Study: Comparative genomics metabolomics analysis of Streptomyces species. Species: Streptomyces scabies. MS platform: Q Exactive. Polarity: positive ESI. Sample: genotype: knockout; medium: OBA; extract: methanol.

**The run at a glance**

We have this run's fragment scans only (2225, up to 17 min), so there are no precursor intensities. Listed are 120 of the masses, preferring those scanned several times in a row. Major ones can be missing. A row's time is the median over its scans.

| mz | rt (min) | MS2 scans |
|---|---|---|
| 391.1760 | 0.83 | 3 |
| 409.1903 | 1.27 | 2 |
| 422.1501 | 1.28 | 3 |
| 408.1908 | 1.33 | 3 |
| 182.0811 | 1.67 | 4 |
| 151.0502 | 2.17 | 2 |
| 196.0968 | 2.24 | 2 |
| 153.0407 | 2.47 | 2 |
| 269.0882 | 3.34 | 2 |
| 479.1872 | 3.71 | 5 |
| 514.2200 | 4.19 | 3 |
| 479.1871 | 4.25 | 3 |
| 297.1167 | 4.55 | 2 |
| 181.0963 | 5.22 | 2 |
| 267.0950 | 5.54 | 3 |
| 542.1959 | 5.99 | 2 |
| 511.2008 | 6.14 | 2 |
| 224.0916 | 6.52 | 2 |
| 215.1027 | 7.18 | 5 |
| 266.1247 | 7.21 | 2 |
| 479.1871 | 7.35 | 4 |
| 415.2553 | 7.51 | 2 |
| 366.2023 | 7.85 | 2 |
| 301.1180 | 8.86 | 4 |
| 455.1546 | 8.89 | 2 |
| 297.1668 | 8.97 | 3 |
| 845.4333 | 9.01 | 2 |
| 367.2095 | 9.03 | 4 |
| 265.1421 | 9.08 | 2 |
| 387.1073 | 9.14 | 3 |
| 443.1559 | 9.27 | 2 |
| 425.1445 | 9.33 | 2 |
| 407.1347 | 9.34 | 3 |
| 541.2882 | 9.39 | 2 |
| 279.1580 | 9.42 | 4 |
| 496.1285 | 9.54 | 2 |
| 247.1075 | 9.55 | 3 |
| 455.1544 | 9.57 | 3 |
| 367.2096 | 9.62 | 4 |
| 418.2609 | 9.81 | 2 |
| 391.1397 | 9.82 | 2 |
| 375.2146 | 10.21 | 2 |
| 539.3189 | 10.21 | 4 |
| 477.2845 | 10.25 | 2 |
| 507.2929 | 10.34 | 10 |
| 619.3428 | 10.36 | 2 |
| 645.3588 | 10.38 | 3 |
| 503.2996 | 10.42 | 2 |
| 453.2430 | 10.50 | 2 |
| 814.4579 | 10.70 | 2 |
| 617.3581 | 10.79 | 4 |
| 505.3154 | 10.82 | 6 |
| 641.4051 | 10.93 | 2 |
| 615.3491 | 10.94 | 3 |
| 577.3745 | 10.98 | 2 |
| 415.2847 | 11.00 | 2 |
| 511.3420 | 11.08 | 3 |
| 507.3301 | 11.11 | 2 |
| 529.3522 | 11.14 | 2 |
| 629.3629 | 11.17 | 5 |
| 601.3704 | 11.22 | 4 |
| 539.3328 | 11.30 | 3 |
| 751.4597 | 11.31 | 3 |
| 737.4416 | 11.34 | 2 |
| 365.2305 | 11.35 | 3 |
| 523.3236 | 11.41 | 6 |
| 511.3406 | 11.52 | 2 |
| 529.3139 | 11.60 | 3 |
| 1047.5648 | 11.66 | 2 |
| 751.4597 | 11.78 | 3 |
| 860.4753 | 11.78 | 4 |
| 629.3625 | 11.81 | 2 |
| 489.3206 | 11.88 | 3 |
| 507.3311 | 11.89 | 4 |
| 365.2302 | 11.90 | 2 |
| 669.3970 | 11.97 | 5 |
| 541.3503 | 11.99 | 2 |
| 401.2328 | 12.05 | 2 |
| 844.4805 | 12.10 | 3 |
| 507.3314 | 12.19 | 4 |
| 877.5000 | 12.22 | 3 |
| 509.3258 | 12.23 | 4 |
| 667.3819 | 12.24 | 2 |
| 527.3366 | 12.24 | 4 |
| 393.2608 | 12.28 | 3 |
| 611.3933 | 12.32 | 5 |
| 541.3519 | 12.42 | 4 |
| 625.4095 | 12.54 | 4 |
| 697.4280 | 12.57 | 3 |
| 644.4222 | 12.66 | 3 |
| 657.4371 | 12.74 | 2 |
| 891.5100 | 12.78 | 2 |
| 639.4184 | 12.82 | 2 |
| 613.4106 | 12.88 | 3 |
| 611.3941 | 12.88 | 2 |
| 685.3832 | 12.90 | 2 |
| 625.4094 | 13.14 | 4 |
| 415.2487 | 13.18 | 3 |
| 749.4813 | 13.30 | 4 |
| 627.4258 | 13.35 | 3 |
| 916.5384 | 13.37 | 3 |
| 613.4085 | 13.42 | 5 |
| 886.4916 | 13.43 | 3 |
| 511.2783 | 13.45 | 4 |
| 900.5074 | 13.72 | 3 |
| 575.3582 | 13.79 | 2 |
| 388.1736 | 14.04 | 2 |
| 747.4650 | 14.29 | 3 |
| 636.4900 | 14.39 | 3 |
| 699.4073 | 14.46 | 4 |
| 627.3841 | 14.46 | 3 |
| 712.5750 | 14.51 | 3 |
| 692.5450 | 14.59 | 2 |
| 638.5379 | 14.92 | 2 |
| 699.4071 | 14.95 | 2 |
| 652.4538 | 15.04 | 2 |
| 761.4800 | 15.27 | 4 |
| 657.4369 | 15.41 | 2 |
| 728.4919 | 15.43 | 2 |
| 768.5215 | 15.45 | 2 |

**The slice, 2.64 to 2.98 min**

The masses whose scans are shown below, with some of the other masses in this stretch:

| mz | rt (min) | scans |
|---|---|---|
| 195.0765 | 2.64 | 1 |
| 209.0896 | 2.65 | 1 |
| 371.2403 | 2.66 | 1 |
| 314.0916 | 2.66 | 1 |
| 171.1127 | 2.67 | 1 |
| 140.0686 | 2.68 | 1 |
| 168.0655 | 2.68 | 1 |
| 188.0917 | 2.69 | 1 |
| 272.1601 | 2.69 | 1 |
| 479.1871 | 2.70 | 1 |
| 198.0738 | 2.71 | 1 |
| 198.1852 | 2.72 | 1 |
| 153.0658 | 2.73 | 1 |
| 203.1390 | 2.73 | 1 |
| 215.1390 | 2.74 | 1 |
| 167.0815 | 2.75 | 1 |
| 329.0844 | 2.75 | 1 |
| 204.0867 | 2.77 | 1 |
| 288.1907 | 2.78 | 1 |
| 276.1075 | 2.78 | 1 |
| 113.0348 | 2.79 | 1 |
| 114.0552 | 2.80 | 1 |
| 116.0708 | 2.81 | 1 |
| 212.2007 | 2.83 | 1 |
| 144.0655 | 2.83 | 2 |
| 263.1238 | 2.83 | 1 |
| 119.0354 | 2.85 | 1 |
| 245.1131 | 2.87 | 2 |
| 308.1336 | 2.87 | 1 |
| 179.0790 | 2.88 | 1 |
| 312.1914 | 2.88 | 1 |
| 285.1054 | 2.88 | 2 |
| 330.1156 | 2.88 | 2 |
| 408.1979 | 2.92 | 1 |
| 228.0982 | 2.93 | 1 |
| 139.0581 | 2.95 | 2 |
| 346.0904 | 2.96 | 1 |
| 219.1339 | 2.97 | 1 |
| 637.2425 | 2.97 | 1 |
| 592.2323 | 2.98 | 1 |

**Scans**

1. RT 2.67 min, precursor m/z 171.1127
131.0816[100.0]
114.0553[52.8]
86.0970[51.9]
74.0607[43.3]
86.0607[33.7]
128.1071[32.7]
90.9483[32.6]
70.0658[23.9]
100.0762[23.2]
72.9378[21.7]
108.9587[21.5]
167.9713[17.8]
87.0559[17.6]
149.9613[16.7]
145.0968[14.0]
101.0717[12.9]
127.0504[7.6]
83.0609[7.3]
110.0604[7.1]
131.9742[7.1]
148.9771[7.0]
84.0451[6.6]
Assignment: Ion formula C8H15N2O2+; adduct and structure open. (p = 0.99).
Fragment ions:
  m/z 145.0968 C6H13N2O2+
  m/z 131.0816 C5H11N2O2+
  m/z 128.1071 C7H14NO+
  m/z 127.0504 C5H7N2O2+
  m/z 114.0553 C5H8NO2+
  m/z 110.0604 C6H8NO+
  m/z 101.0717 C4H9N2O+
  m/z 100.0762 C5H10NO+
  m/z 87.0559 C3H7N2O+
  m/z 86.0970 C5H12N+
  m/z 86.0607 C4H8NO+
  m/z 84.0451 C4H6NO+
  m/z 83.0609 C4H7N2+
  m/z 74.0607 C3H8NO+
  m/z 70.0658 C4H8N+

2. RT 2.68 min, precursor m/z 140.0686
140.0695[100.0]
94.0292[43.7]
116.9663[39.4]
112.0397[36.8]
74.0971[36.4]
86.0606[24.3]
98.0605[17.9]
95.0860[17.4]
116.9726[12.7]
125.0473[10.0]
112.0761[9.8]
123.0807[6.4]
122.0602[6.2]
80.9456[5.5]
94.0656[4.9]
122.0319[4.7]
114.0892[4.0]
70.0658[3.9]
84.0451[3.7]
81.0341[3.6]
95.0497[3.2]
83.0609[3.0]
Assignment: Small ions: 98.0605 C5H8NO+, 94.0292 C5H4NO+, 86.0606 C4H8NO+, 83.0609 C4H7N2+. No formula scored well. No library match.

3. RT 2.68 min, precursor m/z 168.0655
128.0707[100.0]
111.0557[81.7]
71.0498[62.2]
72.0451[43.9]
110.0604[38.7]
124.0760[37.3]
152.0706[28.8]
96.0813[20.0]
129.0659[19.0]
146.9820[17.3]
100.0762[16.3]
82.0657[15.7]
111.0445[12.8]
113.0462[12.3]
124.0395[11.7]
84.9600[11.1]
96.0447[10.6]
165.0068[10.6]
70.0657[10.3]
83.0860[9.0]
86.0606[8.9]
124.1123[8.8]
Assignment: Ion formula C8H10NO3+; adduct and structure open. (p = 0.98).
Fragment ions:
  m/z 124.0760 C7H10NO+
  m/z 124.0395 C6H6NO2+
  m/z 111.0445 C6H7O2+
  m/z 110.0604 C6H8NO+
  m/z 96.0813 C6H10N+
  m/z 96.0447 C5H6NO+
  m/z 86.0606 C4H8NO+
  m/z 82.0657 C5H8N+
  m/z 72.0451 C3H6NO+
  m/z 71.0498 C4H7O+
  m/z 70.0657 C4H8N+

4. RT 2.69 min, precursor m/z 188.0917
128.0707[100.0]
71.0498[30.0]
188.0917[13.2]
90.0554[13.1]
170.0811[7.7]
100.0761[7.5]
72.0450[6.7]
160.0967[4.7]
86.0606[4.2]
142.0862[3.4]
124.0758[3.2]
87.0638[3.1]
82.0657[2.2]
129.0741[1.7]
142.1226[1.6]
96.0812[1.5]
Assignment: Ion C8H14NO4+, likely [M+H]+ of C8H13NO4; structure open. (p = 0.75).
Fragment ions:
  m/z 188.0917 C8H14NO4+ (precursor)
  m/z 170.0811 C8H12NO3+
  m/z 160.0967 C7H14NO3+
  m/z 128.0707 C6H10NO2+
  m/z 100.0761 C5H10NO+
  m/z 90.0554 C3H8NO2+
  m/z 86.0606 C4H8NO+
  m/z 72.0450 C3H6NO+
  m/z 71.0498 C4H7O+

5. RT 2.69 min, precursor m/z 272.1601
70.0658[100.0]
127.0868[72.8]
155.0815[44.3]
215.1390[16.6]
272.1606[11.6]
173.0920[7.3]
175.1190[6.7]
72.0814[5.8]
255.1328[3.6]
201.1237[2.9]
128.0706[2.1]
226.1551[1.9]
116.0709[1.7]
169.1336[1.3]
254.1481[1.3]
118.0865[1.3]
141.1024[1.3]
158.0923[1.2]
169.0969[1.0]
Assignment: Tentatively Gly-Pro-Val, CC(C)C(NC(=O)C1CCCN1C(=O)CN)C(=O)O or a related isomer (C12H21N3O4, [M+H]+). (p = 0.68).
Fragment ions:
  m/z 272.1606 C12H22N3O4+ (precursor)
  m/z 215.1390 C10H19N2O3+
  m/z 173.0920 C7H13N2O3+
  m/z 155.0815 C7H11N2O2+
  m/z 127.0868 C6H11N2O+
  m/z 72.0814 C4H10N+
  m/z 70.0658 C4H8N+

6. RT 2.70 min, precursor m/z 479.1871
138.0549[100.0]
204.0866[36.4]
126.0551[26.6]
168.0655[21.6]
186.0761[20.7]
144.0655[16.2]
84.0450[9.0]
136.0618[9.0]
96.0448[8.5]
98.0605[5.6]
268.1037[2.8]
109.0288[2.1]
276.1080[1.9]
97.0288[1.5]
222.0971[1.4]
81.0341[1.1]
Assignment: Likely (NAG)(NAM)-None, CC(=O)NC1C(OC2C(CO)OC(O)C(NC(C)=O)C2OC(C)C(=O)O)OC(CO)C(O)C1O or a close isomer (C19H32N2O13, [M+H-H2O]+). (p = 0.82). Class: Organooxygen compounds.
Possible structures (probability):
  (NAG)(NAM)-None, CC(=O)NC1C(OC2C(CO)OC(O)C(NC(C)=O)C2OC(C)C(=O)O)OC(CO)C(O)C1O as [M+H-H2O]+, p=0.24
  (NAG)(anNAM)-None, CC(=O)NC1C(OC2C3COC(O3)C(NC(C)=O)C2OC(C)C(=O)O)OC(CO)C(O)C1O as [M+H]+, p=0.07
  beta-MurNAc-(1->4)-GlcpNAc, CC(=O)NC1C(O)OC(CO)C(OC2OC(CO)C(O)C(OC(C)C(=O)O)C2NC(C)=O)C1O as [M+H-H2O]+, p=0.07
  CC(=O)NC1C(OC(=O)C(C)OC2C(O)C(CO)OC(O)C2NC(C)=O)OC(CO)C(O)C1O as [M+H-H2O]+, p=0.03
  something else, p=0.59
Fragment ions:
  m/z 204.0866 C8H14NO5+
  m/z 186.0761 C8H12NO4+
  m/z 168.0655 C8H10NO3+
  m/z 144.0655 C6H10NO3+
  m/z 138.0549 C7H8NO2+
  m/z 126.0551 C6H8NO2+
  m/z 98.0605 C5H8NO+
  m/z 96.0448 C5H6NO+
  m/z 84.0450 C4H6NO+

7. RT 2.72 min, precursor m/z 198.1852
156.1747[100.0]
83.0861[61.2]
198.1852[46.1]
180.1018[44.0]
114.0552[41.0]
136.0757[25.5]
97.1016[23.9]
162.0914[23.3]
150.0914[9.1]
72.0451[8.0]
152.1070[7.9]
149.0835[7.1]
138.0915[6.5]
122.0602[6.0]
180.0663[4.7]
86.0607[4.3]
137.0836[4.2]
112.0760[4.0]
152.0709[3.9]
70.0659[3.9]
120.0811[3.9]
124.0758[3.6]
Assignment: Ion formula C12H24NO+; adduct and structure open. (p = 1.00).
Fragment ions:
  m/z 198.1852 C12H24NO+ (precursor)
  m/z 156.1747 C10H22N+
  m/z 97.1016 C7H13+
  m/z 86.0607 C4H8NO+
  m/z 83.0861 C6H11+
  m/z 72.0451 C3H6NO+

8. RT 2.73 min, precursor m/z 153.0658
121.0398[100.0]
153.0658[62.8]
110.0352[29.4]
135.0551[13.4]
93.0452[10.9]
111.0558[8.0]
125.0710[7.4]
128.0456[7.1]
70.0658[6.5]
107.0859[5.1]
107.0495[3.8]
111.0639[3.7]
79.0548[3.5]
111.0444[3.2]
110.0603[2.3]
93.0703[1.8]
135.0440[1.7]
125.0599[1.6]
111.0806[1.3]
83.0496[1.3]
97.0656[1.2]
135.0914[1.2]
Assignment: Ion C7H9N2O2+, likely [M+H]+ of C7H8N2O2; structure open. (p = 0.85).
Fragment ions:
  m/z 153.0658 C7H9N2O2+ (precursor)
  m/z 135.0551 C7H7N2O+
  m/z 125.0710 C6H9N2O+
  m/z 121.0398 C6H5N2O+
  m/z 111.0558 C5H7N2O+
  m/z 93.0452 C5H5N2+
  m/z 70.0658 C4H8N+

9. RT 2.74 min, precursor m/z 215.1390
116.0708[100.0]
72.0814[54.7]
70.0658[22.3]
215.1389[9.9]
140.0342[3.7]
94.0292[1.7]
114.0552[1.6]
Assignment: Likely Valylproline, CC(C)C(N)C(=O)N1CCCC1C(=O)O or a close isomer (C10H18N2O3, [M+H]+). (p = 0.77).
Fragment ions:
  m/z 215.1389 C10H19N2O3+ (precursor)
  m/z 116.0708 C5H10NO2+
  m/z 72.0814 C4H10N+
  m/z 70.0658 C4H8N+

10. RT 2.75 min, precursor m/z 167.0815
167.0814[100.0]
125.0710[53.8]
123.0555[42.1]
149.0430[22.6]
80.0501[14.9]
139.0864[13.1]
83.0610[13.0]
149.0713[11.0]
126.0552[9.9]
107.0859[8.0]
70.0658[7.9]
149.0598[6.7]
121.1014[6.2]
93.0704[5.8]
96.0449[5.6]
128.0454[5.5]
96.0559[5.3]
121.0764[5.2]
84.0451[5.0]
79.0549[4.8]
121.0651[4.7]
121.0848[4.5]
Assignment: Ion formula C8H11N2O2+; adduct and structure open. (p = 0.97).
Fragment ions:
  m/z 167.0814 C8H11N2O2+ (precursor)
  m/z 149.0713 C8H9N2O+
  m/z 139.0864 C7H11N2O+
  m/z 126.0552 C6H8NO2+
  m/z 125.0710 C6H9N2O+
  m/z 123.0555 C6H7N2O+
  m/z 121.0764 C7H9N2+
  m/z 96.0449 C5H6NO+
  m/z 93.0704 C7H9+
  m/z 84.0451 C4H6NO+
  m/z 83.0610 C4H7N2+
  m/z 80.0501 C5H6N+
  m/z 79.0549 C6H7+
  m/z 70.0658 C4H8N+

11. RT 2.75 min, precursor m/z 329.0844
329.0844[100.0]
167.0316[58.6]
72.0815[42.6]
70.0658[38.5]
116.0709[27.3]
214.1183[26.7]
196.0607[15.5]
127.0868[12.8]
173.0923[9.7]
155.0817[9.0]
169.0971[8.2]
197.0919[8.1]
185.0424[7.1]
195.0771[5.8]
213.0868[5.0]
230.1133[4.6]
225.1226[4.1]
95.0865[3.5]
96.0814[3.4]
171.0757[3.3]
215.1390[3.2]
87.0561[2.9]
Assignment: Neutral losses: C6H10O5 to 167.0316. Small ions: 173.0923 C7H13N2O3+, 155.0817 C7H11N2O2+, 127.0868 C6H11N2O+, 116.0709 C5H10NO2+, 96.0814 C6H10N+. No formula scored well. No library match.

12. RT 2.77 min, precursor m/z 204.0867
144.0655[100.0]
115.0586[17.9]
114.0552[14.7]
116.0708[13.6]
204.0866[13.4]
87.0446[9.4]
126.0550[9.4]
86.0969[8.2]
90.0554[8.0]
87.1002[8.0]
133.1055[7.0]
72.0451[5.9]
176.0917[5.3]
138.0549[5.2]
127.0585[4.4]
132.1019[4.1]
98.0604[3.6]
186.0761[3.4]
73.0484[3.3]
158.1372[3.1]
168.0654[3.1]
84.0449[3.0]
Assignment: Ion formula C8H14NO5+; adduct and structure open. (p = 1.00).
Fragment ions:
  m/z 204.0866 C8H14NO5+ (precursor)
  m/z 176.0917 C7H14NO4+
  m/z 144.0655 C6H10NO3+
  m/z 138.0549 C7H8NO2+
  m/z 132.1019 C6H14NO2+
  m/z 126.0550 C6H8NO2+
  m/z 116.0708 C5H10NO2+
  m/z 114.0552 C5H8NO2+
  m/z 90.0554 C3H8NO2+
  m/z 87.0446 C4H7O2+
  m/z 86.0969 C5H12N+
  m/z 72.0451 C3H6NO+

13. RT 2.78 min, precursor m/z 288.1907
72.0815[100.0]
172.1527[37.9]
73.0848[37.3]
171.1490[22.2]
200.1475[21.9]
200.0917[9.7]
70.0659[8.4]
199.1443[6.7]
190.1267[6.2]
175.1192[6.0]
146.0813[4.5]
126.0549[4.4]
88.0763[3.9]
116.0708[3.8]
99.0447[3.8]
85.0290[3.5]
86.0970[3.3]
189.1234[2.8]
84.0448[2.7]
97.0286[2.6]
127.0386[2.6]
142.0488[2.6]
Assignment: Tentative composition C13H26N3O4+. A better scan would help confirm this. (p = 0.71).
Fragment ions:
  m/z 200.0917 C9H14NO4+
  m/z 199.1443 C10H19N2O2+
  m/z 171.1490 C9H19N2O+
  m/z 146.0813 C6H12NO3+
  m/z 126.0549 C6H8NO2+
  m/z 72.0815 C4H10N+
  m/z 70.0659 C4H8N+

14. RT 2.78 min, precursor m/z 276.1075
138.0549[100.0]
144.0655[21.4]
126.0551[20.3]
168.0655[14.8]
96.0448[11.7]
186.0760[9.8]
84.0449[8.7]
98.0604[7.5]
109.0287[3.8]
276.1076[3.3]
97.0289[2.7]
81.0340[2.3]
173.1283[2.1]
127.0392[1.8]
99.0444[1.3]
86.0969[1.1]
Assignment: Ion formula C11H18NO7+; adduct and structure open. (p = 1.00).
Fragment ions:
  m/z 276.1076 C11H18NO7+ (precursor)
  m/z 186.0760 C8H12NO4+
  m/z 168.0655 C8H10NO3+
  m/z 144.0655 C6H10NO3+
  m/z 138.0549 C7H8NO2+
  m/z 126.0551 C6H8NO2+
  m/z 98.0604 C5H8NO+
  m/z 96.0448 C5H6NO+
  m/z 84.0449 C4H6NO+

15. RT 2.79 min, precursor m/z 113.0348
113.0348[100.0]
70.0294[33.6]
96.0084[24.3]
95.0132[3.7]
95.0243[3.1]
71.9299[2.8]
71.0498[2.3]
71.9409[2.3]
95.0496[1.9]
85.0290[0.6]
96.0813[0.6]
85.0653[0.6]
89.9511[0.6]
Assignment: Likely Uracil, O=c1cc[nH]c(=O)[nH]1 (C4H4N2O2, [M+H]+). (p = 0.79).
Possible structures for C4H4N2O2 [M+H]+ (probability):
  Uracil, O=c1cc[nH]c(=O)[nH]1, p=0.79
  something else, p=0.21
Fragment ions:
  m/z 113.0348 C4H5N2O2+ (precursor)
  m/z 96.0084 C4H2NO2+
  m/z 95.0243 C4H3N2O+
  m/z 70.0294 C3H4NO+

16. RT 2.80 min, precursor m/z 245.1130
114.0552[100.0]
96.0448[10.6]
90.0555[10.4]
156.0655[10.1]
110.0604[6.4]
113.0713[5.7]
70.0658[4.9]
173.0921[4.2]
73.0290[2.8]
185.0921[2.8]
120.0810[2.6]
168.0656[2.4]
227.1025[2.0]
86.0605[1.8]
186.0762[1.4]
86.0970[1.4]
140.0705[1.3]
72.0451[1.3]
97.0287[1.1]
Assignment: Ion formula C10H17N2O5+; adduct and structure open. (p = 0.99).
Fragment ions:
  m/z 173.0921 C7H13N2O3+
  m/z 156.0655 C7H10NO3+
  m/z 114.0552 C5H8NO2+
  m/z 113.0713 C5H9N2O+
  m/z 110.0604 C6H8NO+
  m/z 96.0448 C5H6NO+
  m/z 90.0555 C3H8NO2+
  m/z 70.0658 C4H8N+

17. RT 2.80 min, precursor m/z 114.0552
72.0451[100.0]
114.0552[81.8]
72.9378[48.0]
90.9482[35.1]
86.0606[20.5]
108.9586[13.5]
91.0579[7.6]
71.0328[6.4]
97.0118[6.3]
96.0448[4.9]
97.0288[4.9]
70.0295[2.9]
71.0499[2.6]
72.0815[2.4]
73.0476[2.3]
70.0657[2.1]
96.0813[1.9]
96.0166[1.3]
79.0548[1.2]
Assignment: Ion C5H8NO2+, likely [M+H]+ of C5H7NO2; structure open. A better scan would help confirm this. (p = 0.81).
Fragment ions:
  m/z 114.0552 C5H8NO2+ (precursor)
  m/z 97.0288 C5H5O2+
  m/z 96.0448 C5H6NO+
  m/z 86.0606 C4H8NO+
  m/z 72.0451 C3H6NO+

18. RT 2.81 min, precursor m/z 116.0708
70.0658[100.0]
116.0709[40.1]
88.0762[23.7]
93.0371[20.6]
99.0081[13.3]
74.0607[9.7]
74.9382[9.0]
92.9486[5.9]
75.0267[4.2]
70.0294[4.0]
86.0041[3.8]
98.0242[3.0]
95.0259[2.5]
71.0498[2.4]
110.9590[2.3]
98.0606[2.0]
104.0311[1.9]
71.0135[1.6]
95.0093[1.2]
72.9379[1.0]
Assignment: Likely Proline, O=C(O)C1CCCN1 (C5H9NO2, [M+H]+). A better scan would help confirm this. (p = 0.75).
Possible structures for C5H9NO2 [M+H]+ (probability):
  Proline, O=C(O)C1CCCN1, p=0.75
  something else, p=0.25
Fragment ions:
  m/z 116.0709 C5H10NO2+ (precursor)
  m/z 88.0762 C4H10NO+
  m/z 74.0607 C3H8NO+
  m/z 70.0658 C4H8N+ pyrrolinium (proline/pyrrolidine immonium)

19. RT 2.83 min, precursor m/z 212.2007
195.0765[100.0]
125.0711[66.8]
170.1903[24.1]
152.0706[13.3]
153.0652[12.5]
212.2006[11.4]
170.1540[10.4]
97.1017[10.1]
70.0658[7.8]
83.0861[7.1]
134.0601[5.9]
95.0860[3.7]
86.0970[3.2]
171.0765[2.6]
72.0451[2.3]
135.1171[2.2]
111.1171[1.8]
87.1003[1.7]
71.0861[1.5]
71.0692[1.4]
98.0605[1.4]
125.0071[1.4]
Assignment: Ion C13H26NO+, likely [M+H]+ of C13H25NO; structure open. Much of the strong signal is not assigned to this ion.

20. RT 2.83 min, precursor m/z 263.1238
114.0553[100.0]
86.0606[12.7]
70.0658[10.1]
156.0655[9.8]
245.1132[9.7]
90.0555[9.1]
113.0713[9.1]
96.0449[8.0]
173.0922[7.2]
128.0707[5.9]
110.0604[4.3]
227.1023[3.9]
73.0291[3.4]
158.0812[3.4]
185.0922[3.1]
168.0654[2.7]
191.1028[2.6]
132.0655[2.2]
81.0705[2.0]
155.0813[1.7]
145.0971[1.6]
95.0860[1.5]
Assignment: Ion formula C10H19N2O6+; adduct and structure open. (p = 1.00). Class: Carboxylic acids and derivatives.
Fragment ions:
  m/z 245.1132 C10H17N2O5+
  m/z 173.0922 C7H13N2O3+
  m/z 156.0655 C7H10NO3+
  m/z 128.0707 C6H10NO2+
  m/z 114.0553 C5H8NO2+
  m/z 113.0713 C5H9N2O+
  m/z 110.0604 C6H8NO+
  m/z 96.0449 C5H6NO+
  m/z 90.0555 C3H8NO2+
  m/z 86.0606 C4H8NO+
  m/z 70.0658 C4H8N+

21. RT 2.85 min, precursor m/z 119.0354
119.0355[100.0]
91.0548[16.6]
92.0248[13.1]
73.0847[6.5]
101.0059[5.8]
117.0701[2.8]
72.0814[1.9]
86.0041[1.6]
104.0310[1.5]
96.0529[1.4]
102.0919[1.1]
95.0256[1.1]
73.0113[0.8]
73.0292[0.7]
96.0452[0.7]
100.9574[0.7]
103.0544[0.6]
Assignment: Tentative composition C5H3N4+. Another ion of the same compound would help confirm this.

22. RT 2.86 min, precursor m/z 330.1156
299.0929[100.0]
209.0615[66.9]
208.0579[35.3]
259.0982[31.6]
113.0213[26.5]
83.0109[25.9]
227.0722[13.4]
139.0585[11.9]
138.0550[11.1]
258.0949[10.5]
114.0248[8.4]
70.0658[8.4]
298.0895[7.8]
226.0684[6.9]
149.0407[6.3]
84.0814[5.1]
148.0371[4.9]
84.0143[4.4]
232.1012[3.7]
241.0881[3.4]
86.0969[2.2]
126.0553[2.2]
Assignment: Ion C12H21NNaO8+, likely [M+Na]+ of C12H21NO8; structure open.

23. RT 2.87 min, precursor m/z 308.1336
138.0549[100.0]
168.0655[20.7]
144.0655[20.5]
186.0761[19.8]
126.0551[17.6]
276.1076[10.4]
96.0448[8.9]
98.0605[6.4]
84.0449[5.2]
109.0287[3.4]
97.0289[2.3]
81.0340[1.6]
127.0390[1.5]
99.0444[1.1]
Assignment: Appears at about the same time as scan 22, and the two masses fit one molecule, C12H21NO8, as [M+Na]+ there and [M+H]+ here. The ion is then C12H22NO8+.
Possible structures for C12H21NO8 [M+H]+ (probability):
  COC1OC(CO)C(O)C(OC(C)C(=O)O)C1NC(C)=O, p=0.47
  something else, p=0.53
Fragment ions:
  m/z 276.1076 C11H18NO7+
  m/z 186.0761 C8H12NO4+
  m/z 168.0655 C8H10NO3+
  m/z 144.0655 C6H10NO3+
  m/z 138.0549 C7H8NO2+
  m/z 126.0551 C6H8NO2+
  m/z 98.0605 C5H8NO+
  m/z 96.0448 C5H6NO+
  m/z 84.0449 C4H6NO+

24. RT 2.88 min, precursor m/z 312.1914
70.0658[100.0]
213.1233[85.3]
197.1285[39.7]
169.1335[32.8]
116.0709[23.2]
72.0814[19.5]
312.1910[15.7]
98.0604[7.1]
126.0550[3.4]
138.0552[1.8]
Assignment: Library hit: Val-pro-pro; C15H25N3O4; [M+H]+; CC(C)C(N)C(=O)N1CCCC1C(=O)N1CCCC1C(=O)O.
Fragment ions:
  m/z 312.1910 C15H26N3O4+ (precursor)
  m/z 213.1233 C10H17N2O3+ (piece *N1CCCC1C(=O)N1CCCC1C(=O)O)
  m/z 197.1285 C10H17N2O2+ (piece *C(=O)C1CCCN1C(=O)C(N)C(C)C)
  m/z 169.1335 C9H17N2O+ (piece *C1CCCN1C(=O)C(N)C(C)C)
  m/z 116.0709 C5H10NO2+ (piece *N1CCCC1C(=O)O)
  m/z 72.0814 C4H10N+ valine immonium
  m/z 70.0658 C4H8N+ pyrrolinium (proline/pyrrolidine immonium)

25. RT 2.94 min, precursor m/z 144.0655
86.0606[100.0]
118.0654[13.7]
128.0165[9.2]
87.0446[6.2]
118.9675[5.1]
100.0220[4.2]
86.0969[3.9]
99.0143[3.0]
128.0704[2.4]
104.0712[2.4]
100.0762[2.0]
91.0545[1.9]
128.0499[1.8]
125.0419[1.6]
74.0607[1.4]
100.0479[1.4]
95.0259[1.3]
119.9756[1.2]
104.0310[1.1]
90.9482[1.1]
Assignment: Ion formula C6H10NO3+; adduct and structure open. Possibly formed in the source. (p = 0.98).
Fragment ions:
  m/z 87.0446 C4H7O2+
  m/z 86.0606 C4H8NO+

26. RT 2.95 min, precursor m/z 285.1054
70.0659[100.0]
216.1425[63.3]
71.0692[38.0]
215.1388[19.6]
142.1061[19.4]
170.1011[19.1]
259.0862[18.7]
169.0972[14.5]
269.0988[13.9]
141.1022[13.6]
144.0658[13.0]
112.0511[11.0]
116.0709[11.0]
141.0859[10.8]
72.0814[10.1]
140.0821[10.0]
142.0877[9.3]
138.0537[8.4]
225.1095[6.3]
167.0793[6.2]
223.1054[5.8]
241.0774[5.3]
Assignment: Ion formula C10H18N2NaO6+; adduct and structure open. A better scan would help confirm this.

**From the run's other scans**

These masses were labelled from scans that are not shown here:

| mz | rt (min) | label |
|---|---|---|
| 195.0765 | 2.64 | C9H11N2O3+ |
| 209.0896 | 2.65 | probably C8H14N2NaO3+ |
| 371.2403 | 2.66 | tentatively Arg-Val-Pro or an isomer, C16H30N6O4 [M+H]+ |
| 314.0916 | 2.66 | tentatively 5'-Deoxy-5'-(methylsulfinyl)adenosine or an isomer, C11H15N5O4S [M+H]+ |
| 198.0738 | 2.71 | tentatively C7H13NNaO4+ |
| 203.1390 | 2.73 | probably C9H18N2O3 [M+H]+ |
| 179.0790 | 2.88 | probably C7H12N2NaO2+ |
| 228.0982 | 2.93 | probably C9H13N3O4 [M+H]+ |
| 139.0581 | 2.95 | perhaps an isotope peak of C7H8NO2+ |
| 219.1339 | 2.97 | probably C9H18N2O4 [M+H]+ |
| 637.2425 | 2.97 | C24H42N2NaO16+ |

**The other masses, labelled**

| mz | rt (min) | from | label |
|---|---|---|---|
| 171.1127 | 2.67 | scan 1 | C8H15N2O2+ |
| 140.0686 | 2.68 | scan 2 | not assigned |
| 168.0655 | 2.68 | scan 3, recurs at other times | C8H10NO3+ (perhaps background, or a peak's tail) |
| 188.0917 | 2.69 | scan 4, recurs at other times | probably C8H13NO4 [M+H]+ (perhaps background, or a peak's tail) |
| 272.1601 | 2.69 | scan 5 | tentatively Gly-Pro-Val or an isomer, C12H21N3O4 [M+H]+ |
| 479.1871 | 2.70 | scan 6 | likely (NAG)(NAM)-None or an isomer, C19H32N2O13 [M+H-H2O]+ |
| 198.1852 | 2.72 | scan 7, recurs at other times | C12H24NO+ (perhaps background, or a peak's tail) |
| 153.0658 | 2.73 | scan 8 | probably C7H8N2O2 [M+H]+ |
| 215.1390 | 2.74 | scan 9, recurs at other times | likely Valylproline or an isomer, C10H18N2O3 [M+H]+ (perhaps background, or a peak's tail) |
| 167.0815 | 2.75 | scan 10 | C8H11N2O2+ |
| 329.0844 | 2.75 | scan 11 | not assigned |
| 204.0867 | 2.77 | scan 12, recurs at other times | C8H14NO5+ (perhaps background, or a peak's tail) |
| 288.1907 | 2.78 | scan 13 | tentatively C13H26N3O4+ |
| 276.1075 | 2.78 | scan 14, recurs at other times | C11H18NO7+ (perhaps background, or a peak's tail) |
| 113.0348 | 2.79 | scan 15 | likely Uracil, C4H4N2O2 [M+H]+ |
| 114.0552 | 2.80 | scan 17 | probably C5H7NO2 [M+H]+ |
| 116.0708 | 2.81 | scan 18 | likely Proline, C5H9NO2 [M+H]+ |
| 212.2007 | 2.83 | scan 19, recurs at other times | probably C13H25NO [M+H]+ (the spectrum may be mixed) (perhaps background, or a peak's tail) |
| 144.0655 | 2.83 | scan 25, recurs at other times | C6H10NO3+ (perhaps background, or a peak's tail) |
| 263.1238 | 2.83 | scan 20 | C10H19N2O6+ |
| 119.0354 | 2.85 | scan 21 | tentatively C5H3N4+ |
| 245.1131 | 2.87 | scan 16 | C10H17N2O5+ |
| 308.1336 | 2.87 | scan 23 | probably C12H21NO8 [M+H]+ |
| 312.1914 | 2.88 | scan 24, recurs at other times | putatively Val-pro-pro, C15H25N3O4 [M+H]+ (perhaps background, or a peak's tail) |
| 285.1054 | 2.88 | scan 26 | probably C10H18N2NaO6+ |
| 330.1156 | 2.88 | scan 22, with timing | probably [M+Na]+ of the molecule that gives 308.1336 (C12H21NO8) |
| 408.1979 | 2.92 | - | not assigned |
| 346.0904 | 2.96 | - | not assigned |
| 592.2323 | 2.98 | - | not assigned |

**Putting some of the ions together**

- At 2.87 min, 2 masses probably come from one molecule, C12H21NO8: 308.1336 [M+H]+ and 330.1156 [M+Na]+.